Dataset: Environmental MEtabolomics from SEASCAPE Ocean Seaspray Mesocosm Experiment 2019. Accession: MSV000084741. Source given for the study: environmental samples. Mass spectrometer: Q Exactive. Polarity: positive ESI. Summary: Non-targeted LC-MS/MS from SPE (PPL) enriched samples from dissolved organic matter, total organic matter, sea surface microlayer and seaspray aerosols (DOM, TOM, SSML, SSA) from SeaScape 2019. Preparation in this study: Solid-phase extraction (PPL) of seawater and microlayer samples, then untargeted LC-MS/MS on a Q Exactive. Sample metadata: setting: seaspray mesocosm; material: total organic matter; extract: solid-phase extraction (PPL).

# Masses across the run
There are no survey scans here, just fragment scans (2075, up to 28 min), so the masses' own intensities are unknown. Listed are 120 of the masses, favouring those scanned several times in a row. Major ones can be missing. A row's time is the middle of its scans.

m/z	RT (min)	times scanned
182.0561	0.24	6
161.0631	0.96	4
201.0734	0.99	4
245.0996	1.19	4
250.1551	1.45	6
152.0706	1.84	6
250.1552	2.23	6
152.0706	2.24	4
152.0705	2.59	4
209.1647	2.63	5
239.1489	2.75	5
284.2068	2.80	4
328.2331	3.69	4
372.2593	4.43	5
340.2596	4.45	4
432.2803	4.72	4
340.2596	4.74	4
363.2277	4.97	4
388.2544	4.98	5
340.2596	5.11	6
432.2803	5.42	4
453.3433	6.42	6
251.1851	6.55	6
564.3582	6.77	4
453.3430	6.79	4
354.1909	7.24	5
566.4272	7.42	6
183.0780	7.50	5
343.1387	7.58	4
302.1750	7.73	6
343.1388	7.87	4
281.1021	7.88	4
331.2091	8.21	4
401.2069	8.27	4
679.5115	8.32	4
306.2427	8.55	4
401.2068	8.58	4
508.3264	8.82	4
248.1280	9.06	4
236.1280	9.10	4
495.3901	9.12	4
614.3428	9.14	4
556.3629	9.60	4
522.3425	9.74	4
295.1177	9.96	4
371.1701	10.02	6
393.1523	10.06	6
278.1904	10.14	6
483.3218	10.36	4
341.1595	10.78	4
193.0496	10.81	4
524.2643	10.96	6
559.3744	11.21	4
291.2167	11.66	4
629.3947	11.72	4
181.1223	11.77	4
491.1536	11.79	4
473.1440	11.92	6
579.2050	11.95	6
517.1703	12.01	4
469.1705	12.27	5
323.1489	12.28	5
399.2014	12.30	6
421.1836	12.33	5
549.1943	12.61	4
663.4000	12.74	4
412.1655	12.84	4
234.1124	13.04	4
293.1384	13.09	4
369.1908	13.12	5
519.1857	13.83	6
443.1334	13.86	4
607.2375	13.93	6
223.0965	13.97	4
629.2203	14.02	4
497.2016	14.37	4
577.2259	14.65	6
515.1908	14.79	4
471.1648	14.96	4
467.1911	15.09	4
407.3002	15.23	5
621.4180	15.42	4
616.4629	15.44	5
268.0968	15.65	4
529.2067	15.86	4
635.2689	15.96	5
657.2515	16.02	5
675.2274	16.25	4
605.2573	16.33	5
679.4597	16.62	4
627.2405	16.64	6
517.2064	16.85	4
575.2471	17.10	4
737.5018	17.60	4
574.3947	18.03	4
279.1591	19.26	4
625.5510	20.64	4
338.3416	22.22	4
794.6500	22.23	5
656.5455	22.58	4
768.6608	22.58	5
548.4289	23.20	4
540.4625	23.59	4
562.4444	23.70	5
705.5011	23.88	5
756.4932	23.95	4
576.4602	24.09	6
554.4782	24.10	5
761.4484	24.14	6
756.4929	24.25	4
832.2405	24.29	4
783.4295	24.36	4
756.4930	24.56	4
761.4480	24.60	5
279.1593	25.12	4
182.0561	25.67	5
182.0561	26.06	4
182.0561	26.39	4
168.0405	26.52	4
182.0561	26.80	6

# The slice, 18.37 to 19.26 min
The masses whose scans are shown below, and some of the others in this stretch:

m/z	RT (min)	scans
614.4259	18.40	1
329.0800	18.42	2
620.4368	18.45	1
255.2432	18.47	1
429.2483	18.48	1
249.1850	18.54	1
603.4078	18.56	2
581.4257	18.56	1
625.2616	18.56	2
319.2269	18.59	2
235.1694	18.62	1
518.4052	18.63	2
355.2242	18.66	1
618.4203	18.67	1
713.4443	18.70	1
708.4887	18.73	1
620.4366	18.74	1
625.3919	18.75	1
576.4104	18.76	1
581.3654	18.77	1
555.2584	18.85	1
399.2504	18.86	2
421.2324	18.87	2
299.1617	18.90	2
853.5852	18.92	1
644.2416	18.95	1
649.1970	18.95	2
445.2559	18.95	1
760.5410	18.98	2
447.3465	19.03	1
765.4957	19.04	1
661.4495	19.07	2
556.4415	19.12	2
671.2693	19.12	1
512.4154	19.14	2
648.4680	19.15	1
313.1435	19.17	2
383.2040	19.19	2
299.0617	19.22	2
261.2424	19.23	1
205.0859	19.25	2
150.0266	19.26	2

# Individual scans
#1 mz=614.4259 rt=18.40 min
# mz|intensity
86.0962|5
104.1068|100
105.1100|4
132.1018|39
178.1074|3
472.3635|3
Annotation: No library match. Candidate ion formulas, none certain: C33H60NO9+, score 0.76. Small ions: 132.1018 C6H14NO2+, 104.1068 C5H14NO+, 86.0962 C5H12N+. Commonly read as 104.1068 (choline), though other structures fit.

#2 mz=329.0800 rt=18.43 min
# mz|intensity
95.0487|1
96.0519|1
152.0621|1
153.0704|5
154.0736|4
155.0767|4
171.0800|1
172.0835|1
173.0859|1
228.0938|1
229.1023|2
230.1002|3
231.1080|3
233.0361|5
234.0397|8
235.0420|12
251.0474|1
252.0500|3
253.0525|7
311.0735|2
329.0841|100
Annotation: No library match. Candidate ion formulas, none certain: C13H17N2O6S+, score 0.27. Small ions: 171.0800 C12H11O+, 95.0487 C6H7O+.

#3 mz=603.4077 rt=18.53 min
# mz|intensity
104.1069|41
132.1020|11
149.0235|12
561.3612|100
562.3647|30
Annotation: The ion is C30H60NaO10+. Estimated probability 0.94. Class: Organooxygen compounds. Another ion of the same compound would help confirm this.
Annotated peaks: 149.0235 = C8H5O3+; 561.3612 = C27H54NaO10+ loss of C3H6

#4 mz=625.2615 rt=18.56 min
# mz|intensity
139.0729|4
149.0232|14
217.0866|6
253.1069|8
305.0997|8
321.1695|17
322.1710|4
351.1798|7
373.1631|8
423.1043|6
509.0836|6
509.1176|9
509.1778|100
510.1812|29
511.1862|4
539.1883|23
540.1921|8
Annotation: Likely formula C32H42O11 ([M+Na]+, ion C32H42NaO11+). Estimated probability 0.86.
Annotated peaks: 139.0729 = C6H12NaO2+; 149.0232 = C8H5O3+; 217.0866 = C13H13O3+; 253.1069 = C13H17O5+; 305.0997 = C14H18NaO6+; 321.1695 = C18H25O5+; 351.1798 = C19H27O6+; 423.1043 = C21H20NaO8+; 509.1778 = C26H30NaO9+; 539.1883 = C27H32NaO10+ loss of C5H10O

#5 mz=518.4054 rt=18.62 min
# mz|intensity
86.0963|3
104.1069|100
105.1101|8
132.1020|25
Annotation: Tentatively LDGCC 18:0, CCCCCCCCCCCCCCCCCC(=O)OCC(O)COC(OCC[N+](C)(C)C)C(=O)[O-] or a related isomer (C28H55NO7, [M+H]+). Estimated probability 0.63.
Annotated peaks: 104.1069 = C5H14NO+; 132.1020 = C6H14NO2+

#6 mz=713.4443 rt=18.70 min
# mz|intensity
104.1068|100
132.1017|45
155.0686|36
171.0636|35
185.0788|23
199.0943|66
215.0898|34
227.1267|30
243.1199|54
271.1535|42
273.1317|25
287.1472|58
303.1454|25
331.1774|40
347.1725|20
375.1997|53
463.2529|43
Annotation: Ion formula probably C36H66NaO12+. Estimated probability 0.72.
Annotated peaks: 155.0686 = C6H12NaO3+; 171.0636 = C6H12NaO4+; 185.0788 = C7H14NaO4+; 199.0943 = C8H16NaO4+; 215.0898 = C8H16NaO5+; 227.1267 = C12H19O4+; 243.1199 = C10H20NaO5+; 271.1535 = C14H23O5+; 273.1317 = C11H22NaO6+; 287.1472 = C12H24NaO6+; 375.1997 = C16H32NaO8+; 463.2529 = C22H39O10+
Ranked candidates for C36H66O12 [M+Na]+: Octoxynol-11, CC(C)(C)CC(C)(C)c1ccc(OCCOCCOCCOCCOCCOCCOCCOCCOCCOCCOCCO)cc1: 24%; not listed: 76%

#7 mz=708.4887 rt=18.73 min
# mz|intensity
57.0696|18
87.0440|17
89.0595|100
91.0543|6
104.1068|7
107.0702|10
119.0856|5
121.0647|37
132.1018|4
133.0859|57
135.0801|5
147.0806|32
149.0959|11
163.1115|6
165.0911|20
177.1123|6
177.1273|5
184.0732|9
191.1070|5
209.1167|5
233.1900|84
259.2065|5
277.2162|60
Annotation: [M+NH4]+ of C36H66O12; best candidate, uncertain: Octoxynol-11, CC(C)(C)CC(C)(C)c1ccc(OCCOCCOCCOCCOCCOCCOCCOCCOCCOCCOCCO)cc1. Estimated probability 0.56.
Annotated peaks: 57.0696 = C4H9+; 87.0440 = C4H7O2+; 89.0595 = C4H9O2+; 91.0543 = C7H7+; 107.0702 = C4H11O3+; 119.0856 = C9H11+; 121.0647 = C8H9O+; 133.0859 = C6H13O3+; 135.0801 = C9H11O+; 147.0806 = C10H11O+; 149.0959 = C10H13O+; 163.1115 = C11H15O+; 165.0911 = C10H13O2+; 177.1123 = C8H17O4+; 177.1273 = C12H17O+; 191.1070 = C12H15O2+; 209.1167 = C12H17O3+; 233.1900 = C16H25O+; 277.2162 = C18H29O2+
Ranked candidates for C36H66O12 [M+NH4]+: Octoxynol-11, CC(C)(C)CC(C)(C)c1ccc(OCCOCCOCCOCCOCCOCCOCCOCCOCCOCCOCCO)cc1: 56%; CCCCCCCCc1ccc(OCCOCCOCCOCCOCCOCCOCCOCCOCCOCCOCCO)cc1: 8%; not listed: 36%

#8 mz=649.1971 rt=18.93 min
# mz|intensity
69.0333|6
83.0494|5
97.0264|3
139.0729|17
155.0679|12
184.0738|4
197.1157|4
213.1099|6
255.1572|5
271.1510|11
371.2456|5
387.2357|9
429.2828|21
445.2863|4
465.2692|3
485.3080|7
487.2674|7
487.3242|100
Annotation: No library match. No confident formula. Small ions: 83.0494 C5H7O+, 69.0333 C4H5O+.

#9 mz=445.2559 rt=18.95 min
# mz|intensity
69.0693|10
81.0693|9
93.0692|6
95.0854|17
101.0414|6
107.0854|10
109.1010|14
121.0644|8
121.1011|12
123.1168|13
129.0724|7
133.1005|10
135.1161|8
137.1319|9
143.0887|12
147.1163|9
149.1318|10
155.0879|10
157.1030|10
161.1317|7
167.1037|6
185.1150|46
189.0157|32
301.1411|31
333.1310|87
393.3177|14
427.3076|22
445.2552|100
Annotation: Likely formula C24H38O6 ([M+Na]+, ion C24H38NaO6+). Estimated probability 0.95.
Annotated peaks: 69.0693 = C5H9+; 81.0693 = C6H9+; 93.0692 = C7H9+; 95.0854 = C7H11+; 107.0854 = C8H11+; 109.1010 = C8H13+; 121.0644 = C8H9O+; 121.1011 = C9H13+; 123.1168 = C9H15+; 133.1005 = C10H13+; 135.1161 = C10H15+; 137.1319 = C10H17+; 147.1163 = C11H15+; 149.1318 = C11H17+; 161.1317 = C12H17+; 167.1037 = C8H16NaO2+; 185.1150 = C8H18NaO3+; 189.0157 = C8H6NaO4+; 301.1411 = C16H22NaO4+; 333.1310 = C16H22NaO6+; 445.2552 = C24H38NaO6+ precursor

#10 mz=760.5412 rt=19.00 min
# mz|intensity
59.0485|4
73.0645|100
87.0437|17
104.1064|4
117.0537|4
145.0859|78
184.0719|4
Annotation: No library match. No confident formula. Small ions: 145.0859 C7H13O3+, 87.0437 C4H7O2+, 73.0645 C4H9O+.

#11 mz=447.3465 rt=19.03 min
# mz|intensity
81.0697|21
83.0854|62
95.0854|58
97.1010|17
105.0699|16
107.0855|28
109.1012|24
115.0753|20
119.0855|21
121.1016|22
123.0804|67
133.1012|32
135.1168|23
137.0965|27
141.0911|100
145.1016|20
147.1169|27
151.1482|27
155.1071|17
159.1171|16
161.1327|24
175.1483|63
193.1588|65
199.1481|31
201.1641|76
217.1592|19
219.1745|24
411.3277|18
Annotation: The ion is C28H47O4+. Estimated probability 0.99. Class: Prenol lipids.
Annotated peaks: 81.0697 = C6H9+; 83.0854 = C6H11+; 95.0854 = C7H11+; 97.1010 = C7H13+; 105.0699 = C8H9+; 107.0855 = C8H11+; 109.1012 = C8H13+; 115.0753 = C6H11O2+; 119.0855 = C9H11+; 121.1016 = C9H13+; 123.0804 = C8H11O+; 133.1012 = C10H13+; 135.1168 = C10H15+; 137.0965 = C9H13O+; 141.0911 = C8H13O2+; 145.1016 = C11H13+; 147.1169 = C11H15+; 151.1482 = C11H19+; 155.1071 = C9H15O2+; 159.1171 = C12H15+; 161.1327 = C12H17+; 175.1483 = C13H19+; 193.1588 = C13H21O+; 199.1481 = C15H19+; 201.1641 = C15H21+; 217.1592 = C15H21O+; 219.1745 = C15H23O+

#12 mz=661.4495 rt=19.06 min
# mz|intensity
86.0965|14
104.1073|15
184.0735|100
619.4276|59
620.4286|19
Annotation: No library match. No confident formula. Small ions: 104.1073 C5H14NO+, 86.0965 C5H12N+. Commonly read as 104.1073 (choline), though other structures fit.

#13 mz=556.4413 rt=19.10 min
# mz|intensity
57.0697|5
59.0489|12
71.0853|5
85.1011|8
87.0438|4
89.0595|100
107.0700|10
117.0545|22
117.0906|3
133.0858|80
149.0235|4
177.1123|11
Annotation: Tentatively Octaethylene glycol monododecyl ether, CCCCCCCCCCCCOCCOCCOCCOCCOCCOCCOCCOCCO or a related isomer (C28H58O9, [M+NH4]+). Estimated probability 0.55. Class: Organooxygen compounds.
Annotated peaks: 57.0697 = C4H9+; 59.0489 = C3H7O+; 71.0853 = C5H11+; 85.1011 = C6H13+; 89.0595 = C4H9O2+; 107.0700 = C4H11O3+; 117.0545 = C5H9O3+; 133.0858 = C6H13O3+; 177.1123 = C8H17O4+

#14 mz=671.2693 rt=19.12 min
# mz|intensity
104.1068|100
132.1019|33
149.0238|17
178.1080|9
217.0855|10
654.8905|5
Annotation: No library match. No confident formula. Small ions: 132.1019 C6H14NO2+, 104.1068 C5H14NO+. Commonly read as 104.1068 (choline), though other structures fit.

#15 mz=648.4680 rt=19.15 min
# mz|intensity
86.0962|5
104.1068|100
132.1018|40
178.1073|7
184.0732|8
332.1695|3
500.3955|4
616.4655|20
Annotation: Ion formula probably C34H66NO10+. This spectrum alone may not be enough to confirm it. Estimated probability 0.63.
Annotated peaks: 178.1073 = C7H16NO4+; 500.3955 = C28H54NO6+

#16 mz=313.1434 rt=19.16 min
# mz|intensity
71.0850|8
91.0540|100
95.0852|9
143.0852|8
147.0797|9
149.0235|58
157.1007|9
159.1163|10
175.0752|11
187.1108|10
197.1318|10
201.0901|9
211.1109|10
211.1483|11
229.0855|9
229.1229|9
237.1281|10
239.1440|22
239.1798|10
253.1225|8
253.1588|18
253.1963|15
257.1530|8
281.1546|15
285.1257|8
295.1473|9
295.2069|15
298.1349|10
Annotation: Likely Benzyl butyl phthalate, CCCCOC(=O)c1ccccc1C(=O)OCc1ccccc1 or a close isomer (C19H20O4, [M+H]+). Estimated probability 0.81. Class: Benzene and substituted derivatives.
Annotated peaks: 71.0850 = C5H11+; 91.0540 = C7H7+; 95.0852 = C7H11+; 143.0852 = C11H11+; 147.0797 = C10H11O+; 149.0235 = C8H5O3+; 157.1007 = C12H13+; 159.1163 = C12H15+; 175.0752 = C11H11O2+; 187.1108 = C13H15O+; 197.1318 = C15H17+; 201.0901 = C13H13O2+; 211.1109 = C15H15O+; 211.1483 = C16H19+; 229.0855 = C14H13O3+ loss of C5H8O; 229.1229 = C15H17O2+ loss of C4H4O2; 237.1281 = C17H17O+ loss of C2H4O3; 253.1225 = C17H17O2+ loss of C2H4O2; 257.1530 = C17H21O2+ loss of C2O2
Ranked candidates for C19H20O4 [M+H]+: Benzyl butyl phthalate, CCCCOC(=O)c1ccccc1C(=O)OCc1ccccc1: 46%; Neopentyl glycol dibenzoate, CC(C)(COC(=O)c1ccccc1)COC(=O)c1ccccc1: 4%; not listed: 50%

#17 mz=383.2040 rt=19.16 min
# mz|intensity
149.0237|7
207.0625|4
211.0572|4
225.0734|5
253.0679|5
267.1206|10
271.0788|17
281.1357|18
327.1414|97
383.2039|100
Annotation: Likely Tributyl citrate, CCCCOC(=O)CC(O)(CC(=O)OCCCC)C(=O)OCCCC (C18H32O7, [M+Na]+). Estimated probability 0.87. Class: Carboxylic acids and derivatives.
Annotated peaks: 149.0237 = C8H5O3+; 207.0625 = C9H12NaO4+; 225.0734 = C9H14NaO5+; 253.0679 = C10H14NaO6+; 267.1206 = C12H20NaO5+; 271.0788 = C10H16NaO7+; 281.1357 = C13H22NaO5+; 327.1414 = C14H24NaO7+ loss of C4H8; 383.2039 = C18H32NaO7+ precursor
Ranked candidates for C18H32O7 [M+Na]+: Tributyl citrate, CCCCOC(=O)CC(O)(CC(=O)OCCCC)C(=O)OCCCC: 87%; tris(2-methylpropyl) 2-hydroxypropane-1,2,3-tricarboxylate, CC(C)COC(=O)CC(O)(CC(=O)OCC(C)C)C(=O)OCC(C)C: 6%; not listed: 7%

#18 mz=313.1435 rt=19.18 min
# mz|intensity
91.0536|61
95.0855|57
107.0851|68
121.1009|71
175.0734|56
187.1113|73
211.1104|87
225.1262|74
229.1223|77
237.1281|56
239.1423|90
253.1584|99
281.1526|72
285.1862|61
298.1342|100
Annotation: Ion formula probably C19H21O4+. Estimated probability 0.71.
Annotated peaks: 91.0536 = C7H7+; 95.0855 = C7H11+; 107.0851 = C8H11+; 121.1009 = C9H13+; 187.1113 = C13H15O+; 229.1223 = C15H17O2+ loss of C4H4O2; 237.1281 = C17H17O+ loss of C2H4O3; 239.1423 = C17H19O+ loss of C2H2O3

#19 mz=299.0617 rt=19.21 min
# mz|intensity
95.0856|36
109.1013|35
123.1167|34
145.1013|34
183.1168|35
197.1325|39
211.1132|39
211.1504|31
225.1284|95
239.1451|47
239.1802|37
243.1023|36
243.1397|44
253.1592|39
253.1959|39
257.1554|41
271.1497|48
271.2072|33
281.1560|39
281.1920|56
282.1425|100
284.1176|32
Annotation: Ion formula probably C9H15O11+. Possibly formed in the source.

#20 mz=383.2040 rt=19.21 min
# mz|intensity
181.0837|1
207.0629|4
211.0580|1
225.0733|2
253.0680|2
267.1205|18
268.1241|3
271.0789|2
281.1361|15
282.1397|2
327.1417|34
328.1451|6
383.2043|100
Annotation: Likely Tributyl citrate, CCCCOC(=O)CC(O)(CC(=O)OCCCC)C(=O)OCCCC (C18H32O7, [M+Na]+). Estimated probability 0.87. Class: Carboxylic acids and derivatives.
Annotated peaks: 207.0629 = C9H12NaO4+; 225.0733 = C9H14NaO5+; 253.0680 = C10H14NaO6+; 267.1205 = C12H20NaO5+; 271.0789 = C10H16NaO7+; 281.1361 = C13H22NaO5+; 327.1417 = C14H24NaO7+ loss of C4H8; 383.2043 = C18H32NaO7+ precursor
Ranked candidates for C18H32O7 [M+Na]+: Tributyl citrate, CCCCOC(=O)CC(O)(CC(=O)OCCCC)C(=O)OCCCC: 87%; tris(2-methylpropyl) 2-hydroxypropane-1,2,3-tricarboxylate, CC(C)COC(=O)CC(O)(CC(=O)OCC(C)C)C(=O)OCC(C)C: 6%; not listed: 7%

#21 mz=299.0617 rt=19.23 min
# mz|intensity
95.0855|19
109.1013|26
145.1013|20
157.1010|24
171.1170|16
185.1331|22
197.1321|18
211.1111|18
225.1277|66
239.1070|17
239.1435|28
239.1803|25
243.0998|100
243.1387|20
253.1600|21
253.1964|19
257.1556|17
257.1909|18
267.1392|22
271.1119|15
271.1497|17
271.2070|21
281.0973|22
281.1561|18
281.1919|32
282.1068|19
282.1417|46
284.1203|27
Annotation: Ion formula probably C9H15O11+. Possibly formed in the source.

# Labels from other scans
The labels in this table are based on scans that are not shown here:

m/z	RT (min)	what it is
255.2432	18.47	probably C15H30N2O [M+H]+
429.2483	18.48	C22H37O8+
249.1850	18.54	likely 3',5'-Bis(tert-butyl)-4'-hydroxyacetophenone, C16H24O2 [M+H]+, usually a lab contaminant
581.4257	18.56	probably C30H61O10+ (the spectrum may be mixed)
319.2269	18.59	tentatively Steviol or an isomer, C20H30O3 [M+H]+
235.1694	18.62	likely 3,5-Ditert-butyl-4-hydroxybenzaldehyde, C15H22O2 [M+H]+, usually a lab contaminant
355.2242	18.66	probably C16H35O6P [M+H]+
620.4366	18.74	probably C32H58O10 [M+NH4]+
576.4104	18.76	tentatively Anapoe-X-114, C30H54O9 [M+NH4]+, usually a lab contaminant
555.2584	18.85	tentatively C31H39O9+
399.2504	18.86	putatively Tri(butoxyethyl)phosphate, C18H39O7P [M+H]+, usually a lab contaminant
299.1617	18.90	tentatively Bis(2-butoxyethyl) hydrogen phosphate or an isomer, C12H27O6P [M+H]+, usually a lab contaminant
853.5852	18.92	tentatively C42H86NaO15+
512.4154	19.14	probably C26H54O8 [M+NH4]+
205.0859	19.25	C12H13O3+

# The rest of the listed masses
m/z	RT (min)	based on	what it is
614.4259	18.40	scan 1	not assigned
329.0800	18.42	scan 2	not assigned
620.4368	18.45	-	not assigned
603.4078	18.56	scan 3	probably C30H60NaO10+
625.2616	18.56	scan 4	probably C32H42O11 [M+Na]+
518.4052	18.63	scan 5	tentatively LDGCC 18:0 or an isomer, C28H55NO7 [M+H]+
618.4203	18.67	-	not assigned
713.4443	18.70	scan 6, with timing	probably [M+Na]+ of the molecule that gives 708.4887 (tentatively Octoxynol-11), usually a lab contaminant
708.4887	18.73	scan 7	tentatively Octoxynol-11, C36H66O12 [M+NH4]+, usually a lab contaminant
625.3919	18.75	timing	probably [M+Na]+ of the molecule that gives 620.4366 (C32H58O10)
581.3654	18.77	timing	probably [M+Na]+ of the molecule that gives 576.4104 (tentatively Anapoe-X-114), usually a lab contaminant
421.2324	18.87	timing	probably [M+Na]+ of the molecule that gives 399.2504 (putatively Tri(butoxyethyl)phosphate), usually a lab contaminant
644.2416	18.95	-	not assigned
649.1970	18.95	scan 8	not assigned
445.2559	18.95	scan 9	probably C24H38O6 [M+Na]+
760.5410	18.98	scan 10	not assigned
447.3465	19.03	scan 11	C28H47O4+
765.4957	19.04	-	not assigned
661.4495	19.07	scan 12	not assigned
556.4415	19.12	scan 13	tentatively Octaethylene glycol monododecyl ether or an isomer, C28H58O9 [M+NH4]+, usually a lab contaminant
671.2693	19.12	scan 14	not assigned
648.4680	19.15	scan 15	tentatively C34H66NO10+
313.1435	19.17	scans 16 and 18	likely Benzyl butyl phthalate or an isomer, C19H20O4 [M+H]+, usually a lab contaminant
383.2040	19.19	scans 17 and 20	likely Tributyl citrate, C18H32O7 [M+Na]+, usually a lab contaminant
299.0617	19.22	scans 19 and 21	tentatively C9H15O11+
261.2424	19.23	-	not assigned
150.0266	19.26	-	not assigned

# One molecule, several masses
- At 18.73 min, 2 masses probably come from one molecule, tentatively Octoxynol-11 (C36H66O12), usually a lab contaminant: 708.4887 [M+NH4]+ and 713.4443 [M+Na]+.
- At 18.74 min, 2 masses probably come from one molecule, C32H58O10: 620.4366 [M+NH4]+ and 625.3919 [M+Na]+.
- At 18.76 min, 2 masses probably come from one molecule, tentatively Anapoe-X-114 (C30H54O9), usually a lab contaminant: 576.4104 [M+NH4]+ and 581.3654 [M+Na]+.
- At 18.86 min, 2 masses probably come from one molecule, putatively Tri(butoxyethyl)phosphate (C18H39O7P), usually a lab contaminant: 399.2504 [M+H]+ and 421.2324 [M+Na]+.